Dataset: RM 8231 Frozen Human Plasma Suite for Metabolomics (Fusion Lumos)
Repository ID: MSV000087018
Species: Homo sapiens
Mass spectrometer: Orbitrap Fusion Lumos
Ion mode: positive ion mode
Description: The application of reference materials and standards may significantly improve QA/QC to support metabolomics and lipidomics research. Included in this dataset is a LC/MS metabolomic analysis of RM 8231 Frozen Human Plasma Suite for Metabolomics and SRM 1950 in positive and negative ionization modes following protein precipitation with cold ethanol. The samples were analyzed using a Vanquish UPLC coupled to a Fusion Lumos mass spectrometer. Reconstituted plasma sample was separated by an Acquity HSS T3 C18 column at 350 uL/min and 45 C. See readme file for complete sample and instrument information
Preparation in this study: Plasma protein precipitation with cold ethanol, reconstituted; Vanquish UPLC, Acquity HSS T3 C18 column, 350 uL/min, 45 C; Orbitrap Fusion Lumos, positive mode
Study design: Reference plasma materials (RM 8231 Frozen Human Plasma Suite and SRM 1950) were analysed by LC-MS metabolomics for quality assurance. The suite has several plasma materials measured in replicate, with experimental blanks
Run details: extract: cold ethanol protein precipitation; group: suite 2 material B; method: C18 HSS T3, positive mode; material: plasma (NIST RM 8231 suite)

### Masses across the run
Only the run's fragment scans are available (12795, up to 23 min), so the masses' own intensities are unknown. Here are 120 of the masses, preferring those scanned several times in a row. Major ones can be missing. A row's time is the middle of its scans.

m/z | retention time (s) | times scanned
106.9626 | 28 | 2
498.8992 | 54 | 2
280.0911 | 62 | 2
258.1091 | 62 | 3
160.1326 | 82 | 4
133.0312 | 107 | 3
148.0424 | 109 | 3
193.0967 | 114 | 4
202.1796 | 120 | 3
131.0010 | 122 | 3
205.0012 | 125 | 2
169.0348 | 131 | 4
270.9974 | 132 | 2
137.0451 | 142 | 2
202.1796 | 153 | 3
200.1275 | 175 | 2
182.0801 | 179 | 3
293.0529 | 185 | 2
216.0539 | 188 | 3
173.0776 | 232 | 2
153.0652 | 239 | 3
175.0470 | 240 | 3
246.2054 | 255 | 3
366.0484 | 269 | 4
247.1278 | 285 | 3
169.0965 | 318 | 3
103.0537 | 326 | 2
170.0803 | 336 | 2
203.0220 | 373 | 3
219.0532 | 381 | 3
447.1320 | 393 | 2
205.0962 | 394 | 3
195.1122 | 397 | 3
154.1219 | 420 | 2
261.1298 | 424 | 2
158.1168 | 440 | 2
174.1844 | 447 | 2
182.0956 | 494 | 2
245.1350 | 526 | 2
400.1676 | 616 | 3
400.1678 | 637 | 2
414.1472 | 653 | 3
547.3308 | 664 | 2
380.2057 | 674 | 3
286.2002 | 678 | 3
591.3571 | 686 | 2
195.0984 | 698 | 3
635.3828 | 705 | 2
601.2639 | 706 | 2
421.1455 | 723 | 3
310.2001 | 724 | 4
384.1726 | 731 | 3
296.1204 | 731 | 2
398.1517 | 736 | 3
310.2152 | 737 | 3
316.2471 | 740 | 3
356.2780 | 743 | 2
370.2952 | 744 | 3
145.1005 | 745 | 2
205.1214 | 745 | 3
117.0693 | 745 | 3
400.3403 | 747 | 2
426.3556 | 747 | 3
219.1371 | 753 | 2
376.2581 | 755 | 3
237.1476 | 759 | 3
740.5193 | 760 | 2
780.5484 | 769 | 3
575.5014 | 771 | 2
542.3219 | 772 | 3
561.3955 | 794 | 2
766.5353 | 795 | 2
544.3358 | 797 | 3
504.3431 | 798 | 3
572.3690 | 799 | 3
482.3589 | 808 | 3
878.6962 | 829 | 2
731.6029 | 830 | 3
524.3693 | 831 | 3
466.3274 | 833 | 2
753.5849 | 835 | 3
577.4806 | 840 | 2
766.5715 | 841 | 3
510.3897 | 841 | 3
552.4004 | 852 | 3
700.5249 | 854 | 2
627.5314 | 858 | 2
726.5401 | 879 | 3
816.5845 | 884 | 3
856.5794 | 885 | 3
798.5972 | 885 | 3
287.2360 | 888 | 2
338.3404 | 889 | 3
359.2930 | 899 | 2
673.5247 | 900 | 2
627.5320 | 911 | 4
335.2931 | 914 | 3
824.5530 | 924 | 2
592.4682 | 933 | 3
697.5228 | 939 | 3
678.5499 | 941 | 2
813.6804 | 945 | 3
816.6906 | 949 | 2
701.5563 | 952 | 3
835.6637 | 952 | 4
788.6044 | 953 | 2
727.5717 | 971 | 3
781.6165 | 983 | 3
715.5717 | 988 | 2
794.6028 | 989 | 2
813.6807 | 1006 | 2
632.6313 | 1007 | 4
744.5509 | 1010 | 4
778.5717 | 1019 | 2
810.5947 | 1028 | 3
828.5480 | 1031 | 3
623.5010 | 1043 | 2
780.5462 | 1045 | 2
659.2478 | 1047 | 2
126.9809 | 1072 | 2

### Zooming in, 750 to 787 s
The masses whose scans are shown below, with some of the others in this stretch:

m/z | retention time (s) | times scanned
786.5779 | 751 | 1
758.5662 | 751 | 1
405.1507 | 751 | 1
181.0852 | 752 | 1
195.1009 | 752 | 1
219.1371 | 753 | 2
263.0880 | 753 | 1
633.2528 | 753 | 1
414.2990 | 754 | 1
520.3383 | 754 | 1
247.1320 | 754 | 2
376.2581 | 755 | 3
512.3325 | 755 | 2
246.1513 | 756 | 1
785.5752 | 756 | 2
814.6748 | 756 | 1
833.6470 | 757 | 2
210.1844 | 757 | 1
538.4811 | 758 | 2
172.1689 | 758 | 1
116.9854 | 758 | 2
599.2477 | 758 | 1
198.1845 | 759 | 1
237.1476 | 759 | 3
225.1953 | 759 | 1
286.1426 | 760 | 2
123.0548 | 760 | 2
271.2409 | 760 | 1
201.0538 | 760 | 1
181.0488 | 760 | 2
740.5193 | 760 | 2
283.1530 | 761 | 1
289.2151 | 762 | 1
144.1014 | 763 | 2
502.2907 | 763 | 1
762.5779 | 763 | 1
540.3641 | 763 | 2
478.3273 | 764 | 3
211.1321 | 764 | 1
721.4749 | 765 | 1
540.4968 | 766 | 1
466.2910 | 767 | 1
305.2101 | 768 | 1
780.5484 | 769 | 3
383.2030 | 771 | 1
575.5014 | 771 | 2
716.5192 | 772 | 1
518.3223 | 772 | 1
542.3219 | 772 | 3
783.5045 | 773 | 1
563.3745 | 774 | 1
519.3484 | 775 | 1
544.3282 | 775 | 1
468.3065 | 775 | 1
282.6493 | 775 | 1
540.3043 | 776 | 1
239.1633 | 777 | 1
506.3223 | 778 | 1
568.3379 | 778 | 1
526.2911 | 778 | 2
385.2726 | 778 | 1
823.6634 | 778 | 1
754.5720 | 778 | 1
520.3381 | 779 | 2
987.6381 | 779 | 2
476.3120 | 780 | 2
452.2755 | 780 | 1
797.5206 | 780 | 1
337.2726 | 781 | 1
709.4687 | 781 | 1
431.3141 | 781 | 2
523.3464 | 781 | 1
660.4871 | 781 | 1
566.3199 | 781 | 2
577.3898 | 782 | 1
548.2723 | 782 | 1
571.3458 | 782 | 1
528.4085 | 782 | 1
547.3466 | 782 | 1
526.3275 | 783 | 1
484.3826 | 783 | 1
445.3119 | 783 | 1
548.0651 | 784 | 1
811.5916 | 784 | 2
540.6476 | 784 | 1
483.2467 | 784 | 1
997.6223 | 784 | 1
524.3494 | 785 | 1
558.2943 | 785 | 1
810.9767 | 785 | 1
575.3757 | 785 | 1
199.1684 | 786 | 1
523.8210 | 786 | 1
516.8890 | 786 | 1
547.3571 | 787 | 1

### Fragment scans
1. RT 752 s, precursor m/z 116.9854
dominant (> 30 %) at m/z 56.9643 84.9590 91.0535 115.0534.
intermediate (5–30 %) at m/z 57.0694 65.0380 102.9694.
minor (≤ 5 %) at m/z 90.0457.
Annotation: Probably not a sample metabolite as such: calcium adduct ion, CaC2H5O3+. (p = 0.54)

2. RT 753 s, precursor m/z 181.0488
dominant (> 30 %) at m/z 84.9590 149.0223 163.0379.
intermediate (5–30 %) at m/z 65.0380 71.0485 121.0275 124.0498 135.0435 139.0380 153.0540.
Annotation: Likely formula C9H8O4 ([M+H]+, ion C9H9O4+). (p = 0.76).
Peak assignments: 65.0380 C5H5+; 121.0275 C7H5O2+ (loss of C2H4O2); 135.0435 C8H7O2+ (loss of CH2O2); 139.0380 C7H7O3+ (loss of C2H2O); 149.0223 C8H5O3+ (loss of CH4O); 153.0540 C8H9O3+ (loss of CO); 163.0379 C9H7O3+ (loss of H2O)

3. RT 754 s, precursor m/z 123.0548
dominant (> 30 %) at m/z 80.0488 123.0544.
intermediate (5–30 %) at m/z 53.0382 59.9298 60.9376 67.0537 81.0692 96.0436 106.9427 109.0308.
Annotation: Best structure, with high confidence: Nicotinamide, NC(=O)c1cccnc1 (C6H6N2O, [M+H]+). (p = 0.95). Likely class: Pyridines and derivatives.
Possible structures for C6H6N2O [M+H]+ (probability): Nicotinamide, NC(=O)c1cccnc1 95%; none of these 5%
Peak assignments: 53.0382 C4H5+ (loss of C2H2N2O); 67.0537 C5H7+ (loss of CN2O); 80.0488 C5H6N+ (loss of HNCO); 96.0436 C5H6NO+ (loss of HCN); 123.0544 precursor

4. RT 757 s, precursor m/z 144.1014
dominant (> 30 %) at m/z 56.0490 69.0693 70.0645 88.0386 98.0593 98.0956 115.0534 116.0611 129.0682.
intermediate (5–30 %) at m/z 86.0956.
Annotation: Ion formula C7H14NO2+; adduct and structure open. (p = 0.99).
Peak assignments: 56.0490 C3H6N+ (loss of C4H8O2); 69.0693 C5H9+ (loss of C2H5NO2); 70.0645 C4H8N+ (loss of C3H6O2); 86.0956 C5H12N+ (loss of C2H2O2); 88.0386 C3H6NO2+ (loss of C4H8); 98.0593 C5H8NO+ (loss of C2H6O); 98.0956 C6H12N+ (loss of CH2O2)

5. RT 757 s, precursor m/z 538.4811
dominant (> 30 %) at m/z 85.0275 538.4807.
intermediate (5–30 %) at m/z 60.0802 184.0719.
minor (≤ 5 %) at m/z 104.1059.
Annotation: Ion formula C33H64NO4+; adduct and structure open. (p = 0.98). Likely class: Fatty Acyls.
Peak assignments: 60.0802 C3H10N+; 85.0275 C4H5O2+; 104.1059 C5H14NO+; 538.4807 precursor

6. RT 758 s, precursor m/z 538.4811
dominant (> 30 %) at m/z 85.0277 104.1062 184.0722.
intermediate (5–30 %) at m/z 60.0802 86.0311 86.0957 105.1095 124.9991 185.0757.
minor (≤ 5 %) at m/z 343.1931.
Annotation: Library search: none. No confident formula. Fragments with one fitting formula: 104.1062 C5H14NO+, 86.0957 C5H12N+, 85.0277 C4H5O2+, 60.0802 C3H10N+. Possible markers: 104.1062 (choline), 85.0277 (the acylcarnitine marker).

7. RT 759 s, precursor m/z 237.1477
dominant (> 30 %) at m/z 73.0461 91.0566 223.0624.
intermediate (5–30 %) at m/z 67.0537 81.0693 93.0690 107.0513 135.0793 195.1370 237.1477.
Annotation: Likely formula C14H20O3 ([M+H]+, ion C14H21O3+). Much of the strong signal is not assigned to this ion.

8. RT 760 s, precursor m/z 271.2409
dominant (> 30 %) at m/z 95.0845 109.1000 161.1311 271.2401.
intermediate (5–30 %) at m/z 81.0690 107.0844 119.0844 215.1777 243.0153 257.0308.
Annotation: Ion formula C20H31+; adduct and structure open. (p = 1.00).
Peak assignments: 81.0690 C6H9+; 95.0845 C7H11+; 107.0844 C8H11+; 109.1000 C8H13+; 119.0844 C9H11+; 161.1311 C12H17+; 215.1777 C16H23+ (loss of C4H8); 271.2401 precursor

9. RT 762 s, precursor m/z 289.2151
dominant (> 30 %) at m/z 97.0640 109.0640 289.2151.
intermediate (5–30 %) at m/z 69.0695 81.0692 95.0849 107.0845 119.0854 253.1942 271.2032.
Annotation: Neutral formula C19H28O2 ([M+H]+); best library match Testosterone, SMILES CC12CCC(=O)C=C1CCC1C2CCC2(C)C(O)CCC12. Class: Lipids and lipid-like molecules > Steroids and steroid derivatives.
Peak assignments: 69.0695 C5H9+; 81.0692 C6H9+; 95.0849 C7H11+; 97.0640 C6H9O+; 107.0845 C8H11+; 109.0640 C7H9O+; 119.0854 C9H11+; 253.1942 C19H25+ (loss of 2 H2O); 271.2032 C19H27O+ (loss of H2O); 289.2151 precursor

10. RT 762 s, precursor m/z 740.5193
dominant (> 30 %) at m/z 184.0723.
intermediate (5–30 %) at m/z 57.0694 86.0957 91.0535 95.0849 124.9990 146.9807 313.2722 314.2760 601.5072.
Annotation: Probably PE 36:4, C41H74NO8P, as [M+H]+. (p = 0.85).
Peak assignments: 57.0694 C4H9+; 86.0957 C5H12N+; 91.0535 C7H7+; 95.0849 C7H11+; 124.9990 C2H6O4P+; 184.0723 C5H15NO4P+; 313.2722 C19H37O3+

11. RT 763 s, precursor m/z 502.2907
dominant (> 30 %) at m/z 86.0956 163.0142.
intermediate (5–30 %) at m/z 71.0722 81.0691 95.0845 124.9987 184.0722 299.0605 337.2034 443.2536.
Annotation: Probably LPC 15:1, C23H46NO7P, as [M+Na]+. (p = 0.78).
Peak assignments: 81.0691 C6H9+; 86.0956 C5H12N+; 95.0845 C7H11+; 443.2536 C23H40O6P+

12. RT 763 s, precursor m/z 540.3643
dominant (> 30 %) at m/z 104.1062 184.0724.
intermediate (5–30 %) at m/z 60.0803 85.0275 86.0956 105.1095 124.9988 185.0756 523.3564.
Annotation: Likely formula C26H54NO8P ([M+H]+, ion C26H55NO8P+). (p = 0.91). Likely class: Glycerophospholipids.
Peak assignments: 60.0803 C3H10N+; 85.0275 C4H5O2+; 86.0956 C5H12N+; 104.1062 C5H14NO+; 124.9988 C2H6O4P+; 184.0724 C5H15NO4P+

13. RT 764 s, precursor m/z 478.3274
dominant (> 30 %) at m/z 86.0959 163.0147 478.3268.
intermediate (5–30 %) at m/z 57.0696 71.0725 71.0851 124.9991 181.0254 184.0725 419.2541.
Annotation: Tentatively the lipid LPC 16:0 (C24H50NO7P, [M+H-H2O]+). (p = 0.56).
Peak assignments: 57.0696 C4H9+; 71.0851 C5H11+; 86.0959 C5H12N+; 124.9991 C2H6O4P+; 163.0147 C5H8O4P+; 181.0254 C5H10O5P+; 184.0725 C5H15NO4P+; 478.3268 precursor

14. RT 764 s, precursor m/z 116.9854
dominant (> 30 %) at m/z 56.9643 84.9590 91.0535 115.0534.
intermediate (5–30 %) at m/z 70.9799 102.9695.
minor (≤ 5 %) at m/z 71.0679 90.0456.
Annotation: Reads as inorganic or metal-containing ion. (p = 0.80)

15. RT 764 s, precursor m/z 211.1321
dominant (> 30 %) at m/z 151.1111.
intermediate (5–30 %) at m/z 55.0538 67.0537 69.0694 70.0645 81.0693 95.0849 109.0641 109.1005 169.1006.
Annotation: The ion is best explained as C12H19O3+.
Peak assignments: 55.0538 C4H7+; 67.0537 C5H7+; 69.0694 C5H9+; 81.0693 C6H9+; 95.0849 C7H11+; 109.0641 C7H9O+; 109.1005 C8H13+; 151.1111 C10H15O+ (loss of C2H4O2)

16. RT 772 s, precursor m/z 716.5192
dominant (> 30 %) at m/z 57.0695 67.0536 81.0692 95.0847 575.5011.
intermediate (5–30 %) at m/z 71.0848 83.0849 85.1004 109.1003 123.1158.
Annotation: Ion formula C39H75NO8P+; adduct and structure open. (p = 1.00). Likely class: Glycerophospholipids.
Peak assignments: 57.0695 C4H9+; 67.0536 C5H7+; 71.0848 C5H11+; 81.0692 C6H9+; 83.0849 C6H11+; 85.1004 C6H13+; 95.0847 C7H11+; 109.1003 C8H13+; 123.1158 C9H15+

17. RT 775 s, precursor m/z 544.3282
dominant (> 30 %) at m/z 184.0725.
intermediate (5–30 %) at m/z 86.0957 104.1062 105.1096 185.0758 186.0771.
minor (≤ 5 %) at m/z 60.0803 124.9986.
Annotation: Tentatively the lipid LPC 20:5 or its isomer PC O-20:5 (C28H48NO7P, [M+H]+). The selected precursor is its M+2 isotope peak. (p = 0.60)

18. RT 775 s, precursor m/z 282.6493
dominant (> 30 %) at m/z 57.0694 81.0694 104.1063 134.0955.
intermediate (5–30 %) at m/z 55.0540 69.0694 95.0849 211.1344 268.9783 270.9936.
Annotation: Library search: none. No confident formula. Fragments with one fitting formula: 81.0694 C6H9+, 69.0694 C5H9+, 57.0694 C4H9+, 55.0540 C4H7+.

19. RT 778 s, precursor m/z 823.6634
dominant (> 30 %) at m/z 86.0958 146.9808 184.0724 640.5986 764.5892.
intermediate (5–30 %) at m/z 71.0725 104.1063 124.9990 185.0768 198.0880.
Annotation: [M+Na]+ of SM 41:1;O2, C46H93N2O6P. (p = 0.93).
Peak assignments: 86.0958 C5H12N+; 104.1063 C5H14NO+; 146.9808 C2H5NaO4P+; 640.5986 C43H78NO2+; 764.5892 C43H84NNaO6P+ (loss of C3H9N)

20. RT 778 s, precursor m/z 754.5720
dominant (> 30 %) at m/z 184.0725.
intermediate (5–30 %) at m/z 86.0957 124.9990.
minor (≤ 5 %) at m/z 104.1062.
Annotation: Best ion formula, uncertain: C43H81NO7P+. (p = 0.66).
Peak assignments: 86.0957 C5H12N+; 104.1062 C5H14NO+; 124.9990 C2H6O4P+; 184.0725 C5H15NO4P+

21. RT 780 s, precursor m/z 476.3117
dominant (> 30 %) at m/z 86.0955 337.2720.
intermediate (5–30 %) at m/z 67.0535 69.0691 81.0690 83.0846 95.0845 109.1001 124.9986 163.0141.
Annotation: Best ion formula, uncertain: C24H47NO6P+. (p = 0.54).
Peak assignments: 67.0535 C5H7+; 69.0691 C5H9+; 81.0690 C6H9+; 83.0846 C6H11+; 86.0955 C5H12N+; 95.0845 C7H11+; 109.1001 C8H13+; 124.9986 C2H6O4P+; 163.0141 C5H8O4P+; 337.2720 C21H37O3+

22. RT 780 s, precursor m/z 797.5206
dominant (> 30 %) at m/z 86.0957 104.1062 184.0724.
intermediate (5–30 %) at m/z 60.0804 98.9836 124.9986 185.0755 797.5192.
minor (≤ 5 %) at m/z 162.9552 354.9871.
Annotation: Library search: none. No confident formula. Fragments with one fitting formula: 104.1062 C5H14NO+, 86.0957 C5H12N+, 60.0804 C3H10N+. Possible markers: 104.1062 (choline).

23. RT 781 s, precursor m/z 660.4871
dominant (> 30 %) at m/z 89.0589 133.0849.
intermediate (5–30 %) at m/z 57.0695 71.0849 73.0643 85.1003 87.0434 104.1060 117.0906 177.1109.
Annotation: [M+NH4]+ of C32H66O12; a weak lead is CCCCCCCCCCOCCOCCOCCOCCOCCOCCOCCOCCOCCOCCOCCO or something close to it. (p = 0.60). Likely class: Organooxygen compounds.
Peak assignments: 57.0695 C4H9+; 71.0849 C5H11+; 73.0643 C4H9O+; 85.1003 C6H13+; 87.0434 C4H7O2+; 89.0589 C4H9O2+; 117.0906 C6H13O2+; 133.0849 C6H13O3+; 177.1109 C8H17O4+

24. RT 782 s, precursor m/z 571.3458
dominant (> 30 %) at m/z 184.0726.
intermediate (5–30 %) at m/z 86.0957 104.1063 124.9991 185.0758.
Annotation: Best ion formula, uncertain: C27H53N2NaO7P+. This ion alone may not settle the call. (p = 0.63).
Peak assignments: 86.0957 C5H12N+; 104.1063 C5H14NO+

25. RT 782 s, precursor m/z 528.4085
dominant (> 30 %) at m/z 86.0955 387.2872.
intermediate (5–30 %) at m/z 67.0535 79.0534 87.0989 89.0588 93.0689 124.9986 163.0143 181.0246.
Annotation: Best ion formula, uncertain: C26H58NO9+. This spectrum alone may not be enough to confirm it. (p = 0.72).
Peak assignments: 67.0535 C5H7+; 79.0534 C6H7+; 89.0588 C4H9O2+; 93.0689 C7H9+

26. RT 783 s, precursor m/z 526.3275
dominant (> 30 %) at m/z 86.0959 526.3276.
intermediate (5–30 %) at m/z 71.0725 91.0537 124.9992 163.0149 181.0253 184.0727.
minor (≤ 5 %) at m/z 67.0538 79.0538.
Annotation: Tentatively the lipid LPC 20:4 (C28H50NO7P, [M+H-H2O]+). This ion alone may not settle the call. (p = 0.53).
Peak assignments: 67.0538 C5H7+; 79.0538 C6H7+; 86.0959 C5H12N+; 91.0537 C7H7+; 124.9992 C2H6O4P+; 163.0149 C5H8O4P+; 181.0253 C5H10O5P+; 184.0727 C5H15NO4P+; 526.3276 precursor

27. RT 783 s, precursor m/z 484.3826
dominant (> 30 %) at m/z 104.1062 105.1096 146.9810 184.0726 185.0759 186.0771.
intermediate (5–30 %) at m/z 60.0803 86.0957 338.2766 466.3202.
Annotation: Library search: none. No confident formula. Fragments with one fitting formula: 104.1062 C5H14NO+, 86.0957 C5H12N+, 60.0803 C3H10N+. Possible markers: 104.1062 (choline).

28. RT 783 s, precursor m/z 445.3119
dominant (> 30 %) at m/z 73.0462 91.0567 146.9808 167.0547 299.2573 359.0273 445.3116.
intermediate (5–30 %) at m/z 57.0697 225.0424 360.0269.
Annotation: Reads as siloxane background ion. (p = 0.95)

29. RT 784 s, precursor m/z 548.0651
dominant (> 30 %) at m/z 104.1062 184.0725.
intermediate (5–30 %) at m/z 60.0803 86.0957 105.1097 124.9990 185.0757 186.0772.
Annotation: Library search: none. Candidate ion formulas, none certain: C15H24N3O15P2+, score 0.85. Top candidate: [M+H]+ of C15H23N3O15P2. If C15H24N3O15P2+: fragment formulas: 184.0725 C5H15NO4P+, 124.9990 C2H6O4P+, 104.1062 C5H14NO+, 86.0957 C5H12N+, 60.0803 C3H10N+.

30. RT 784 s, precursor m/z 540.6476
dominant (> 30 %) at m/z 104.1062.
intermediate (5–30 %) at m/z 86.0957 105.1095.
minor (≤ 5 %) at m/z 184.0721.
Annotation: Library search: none. No confident formula. Fragments with one fitting formula: 104.1062 C5H14NO+, 86.0957 C5H12N+. Possible markers: 104.1062 (choline).

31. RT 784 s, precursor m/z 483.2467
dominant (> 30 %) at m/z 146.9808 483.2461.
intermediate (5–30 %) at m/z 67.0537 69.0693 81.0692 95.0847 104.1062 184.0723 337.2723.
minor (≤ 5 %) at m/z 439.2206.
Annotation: Best ion formula, uncertain: C23H41NaO7P+. This ion alone may not settle the call. (p = 0.78).
Peak assignments: 67.0537 C5H7+; 69.0693 C5H9+; 81.0692 C6H9+; 95.0847 C7H11+; 146.9808 C2H5NaO4P+; 337.2723 C21H37O3+; 483.2461 precursor

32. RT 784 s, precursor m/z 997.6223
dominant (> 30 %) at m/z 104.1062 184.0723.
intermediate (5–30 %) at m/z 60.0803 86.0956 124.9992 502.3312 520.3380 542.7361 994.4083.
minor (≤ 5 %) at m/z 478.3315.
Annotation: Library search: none. No confident formula. Fragments with one fitting formula: 104.1062 C5H14NO+, 86.0956 C5H12N+, 60.0803 C3H10N+. Possible markers: 104.1062 (choline).

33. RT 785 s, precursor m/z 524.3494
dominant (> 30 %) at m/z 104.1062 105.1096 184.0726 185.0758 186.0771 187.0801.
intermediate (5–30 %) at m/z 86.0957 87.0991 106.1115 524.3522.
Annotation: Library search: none. No confident formula. Fragments with one fitting formula: 104.1062 C5H14NO+, 86.0957 C5H12N+. Possible markers: 104.1062 (choline).

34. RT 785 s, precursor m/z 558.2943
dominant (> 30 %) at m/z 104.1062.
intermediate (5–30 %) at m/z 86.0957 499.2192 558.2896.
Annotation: Tentatively the lipid LPC 18:2 (C26H50NO7P, [M+K]+). (p = 0.58).
Peak assignments: 86.0957 C5H12N+; 104.1062 C5H14NO+; 499.2192 C23H41KO7P+ (loss of C3H9N); 558.2896 precursor

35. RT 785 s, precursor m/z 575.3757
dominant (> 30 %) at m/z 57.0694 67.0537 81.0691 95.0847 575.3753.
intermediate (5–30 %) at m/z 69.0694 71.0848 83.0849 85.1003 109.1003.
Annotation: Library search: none. No confident formula. Fragments with one fitting formula: 109.1003 C8H13+, 95.0847 C7H11+, 85.1003 C6H13+, 83.0849 C6H11+, 81.0691 C6H9+, 71.0848 C5H11+, 69.0694 C5H9+, 67.0537 C5H7+, 57.0694 C4H9+.

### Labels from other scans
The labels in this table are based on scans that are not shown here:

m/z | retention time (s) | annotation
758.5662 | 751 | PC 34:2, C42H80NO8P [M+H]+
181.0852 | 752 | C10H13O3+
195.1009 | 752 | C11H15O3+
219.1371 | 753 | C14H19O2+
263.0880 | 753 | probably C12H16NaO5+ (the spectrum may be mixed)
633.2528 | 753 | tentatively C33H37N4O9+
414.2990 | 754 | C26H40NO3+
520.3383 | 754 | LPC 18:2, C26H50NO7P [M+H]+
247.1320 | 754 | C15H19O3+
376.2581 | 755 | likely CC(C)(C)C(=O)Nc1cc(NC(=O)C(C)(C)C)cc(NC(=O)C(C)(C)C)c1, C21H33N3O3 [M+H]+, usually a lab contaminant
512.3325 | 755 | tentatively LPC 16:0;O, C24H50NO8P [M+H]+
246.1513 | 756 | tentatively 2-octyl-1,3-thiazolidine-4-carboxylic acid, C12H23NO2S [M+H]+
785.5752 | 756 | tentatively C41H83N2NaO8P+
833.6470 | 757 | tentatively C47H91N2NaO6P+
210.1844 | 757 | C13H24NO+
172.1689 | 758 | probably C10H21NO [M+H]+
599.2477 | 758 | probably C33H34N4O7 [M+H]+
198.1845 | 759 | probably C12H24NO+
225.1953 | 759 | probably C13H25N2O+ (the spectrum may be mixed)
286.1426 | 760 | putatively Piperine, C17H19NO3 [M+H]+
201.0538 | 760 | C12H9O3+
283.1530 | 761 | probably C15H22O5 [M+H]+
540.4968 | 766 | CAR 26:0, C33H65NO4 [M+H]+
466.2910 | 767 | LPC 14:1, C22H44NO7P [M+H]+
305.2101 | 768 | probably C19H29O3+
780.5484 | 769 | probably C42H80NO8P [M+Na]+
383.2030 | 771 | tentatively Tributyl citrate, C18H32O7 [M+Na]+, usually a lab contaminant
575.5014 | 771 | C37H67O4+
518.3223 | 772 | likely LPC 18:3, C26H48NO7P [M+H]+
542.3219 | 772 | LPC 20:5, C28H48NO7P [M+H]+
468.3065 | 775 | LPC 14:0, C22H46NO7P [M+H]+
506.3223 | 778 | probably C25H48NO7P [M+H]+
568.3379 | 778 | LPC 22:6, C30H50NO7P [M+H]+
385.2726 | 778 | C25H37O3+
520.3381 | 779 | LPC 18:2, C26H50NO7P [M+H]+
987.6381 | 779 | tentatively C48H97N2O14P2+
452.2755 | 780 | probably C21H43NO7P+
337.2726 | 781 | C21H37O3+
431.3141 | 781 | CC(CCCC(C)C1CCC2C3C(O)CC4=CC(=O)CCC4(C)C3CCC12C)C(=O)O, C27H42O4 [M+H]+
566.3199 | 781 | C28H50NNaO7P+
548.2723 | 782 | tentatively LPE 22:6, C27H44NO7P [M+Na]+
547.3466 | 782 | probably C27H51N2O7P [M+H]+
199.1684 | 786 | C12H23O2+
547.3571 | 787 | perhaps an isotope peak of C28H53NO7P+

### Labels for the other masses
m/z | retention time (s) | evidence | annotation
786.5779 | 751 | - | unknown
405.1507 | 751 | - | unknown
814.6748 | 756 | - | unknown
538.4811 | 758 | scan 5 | C33H64NO4+
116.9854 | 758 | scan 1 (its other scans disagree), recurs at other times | probably a calcium adduct ion (perhaps background, or a peak's tail)
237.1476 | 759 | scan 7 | probably C14H20O3 [M+H]+ (the spectrum may be mixed)
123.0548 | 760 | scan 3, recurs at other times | Nicotinamide, C6H6N2O [M+H]+ (perhaps background, or a peak's tail)
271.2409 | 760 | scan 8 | C20H31+
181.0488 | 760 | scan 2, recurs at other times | probably C9H8O4 [M+H]+ (perhaps background, or a peak's tail)
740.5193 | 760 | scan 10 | likely PE 36:4, C41H74NO8P [M+H]+
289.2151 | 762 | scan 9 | putatively Testosterone, C19H28O2 [M+H]+
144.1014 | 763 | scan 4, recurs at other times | C7H14NO2+ (perhaps background, or a peak's tail)
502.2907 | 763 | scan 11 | likely LPC 15:1, C23H46NO7P [M+Na]+
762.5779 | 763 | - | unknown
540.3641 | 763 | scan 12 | probably C26H54NO8P [M+H]+
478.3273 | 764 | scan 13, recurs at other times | tentatively LPC 16:0, C24H50NO7P [M+H-H2O]+ (perhaps background, or a peak's tail)
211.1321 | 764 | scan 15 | C12H19O3+
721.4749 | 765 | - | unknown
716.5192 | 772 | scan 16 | C39H75NO8P+
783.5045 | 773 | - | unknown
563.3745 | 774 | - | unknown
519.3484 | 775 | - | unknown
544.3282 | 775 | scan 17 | perhaps an isotope peak of C28H49NO7P+
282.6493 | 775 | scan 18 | unknown
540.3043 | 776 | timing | probably [M+Na]+ of the molecule that gives 518.3223 (likely LPC 18:3)
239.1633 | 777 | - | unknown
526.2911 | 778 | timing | probably [M+H]+ of the molecule that gives 548.2723 (tentatively LPE 22:6)
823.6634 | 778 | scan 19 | SM 41:1;O2, C46H93N2O6P [M+Na]+
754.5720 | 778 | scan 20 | tentatively C43H81NO7P+
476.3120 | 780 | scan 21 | tentatively C24H47NO6P+
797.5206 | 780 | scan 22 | unknown
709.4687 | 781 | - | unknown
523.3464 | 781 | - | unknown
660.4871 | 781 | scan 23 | tentatively CCCCCCCCCCOCCOCCOCCOCCOCCOCCOCCOCCOCCOCCOCCO or an isomer, C32H66O12 [M+NH4]+, usually a lab contaminant
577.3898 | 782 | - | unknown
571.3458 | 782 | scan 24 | tentatively C27H53N2NaO7P+
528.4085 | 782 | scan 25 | tentatively C26H58NO9+
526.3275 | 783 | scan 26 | tentatively LPC 20:4, C28H50NO7P [M+H-H2O]+
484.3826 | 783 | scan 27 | unknown
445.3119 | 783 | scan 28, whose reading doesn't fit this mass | unknown
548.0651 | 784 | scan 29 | unknown
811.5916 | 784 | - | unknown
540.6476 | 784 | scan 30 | unknown
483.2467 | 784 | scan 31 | tentatively C23H41NaO7P+
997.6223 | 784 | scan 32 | unknown
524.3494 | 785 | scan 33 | unknown
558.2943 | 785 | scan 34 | tentatively LPC 18:2, C26H50NO7P [M+K]+
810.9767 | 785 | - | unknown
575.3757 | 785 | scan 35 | unknown
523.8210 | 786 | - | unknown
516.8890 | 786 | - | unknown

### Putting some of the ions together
- At 772 s, 2 masses probably come from one molecule, likely LPC 18:3 (C26H48NO7P): 518.3223 [M+H]+ and 540.3043 [M+Na]+.
- At 782 s, 2 masses probably come from one molecule, tentatively LPE 22:6 (C27H44NO7P): 548.2723 [M+Na]+ and 526.2911 [M+H]+.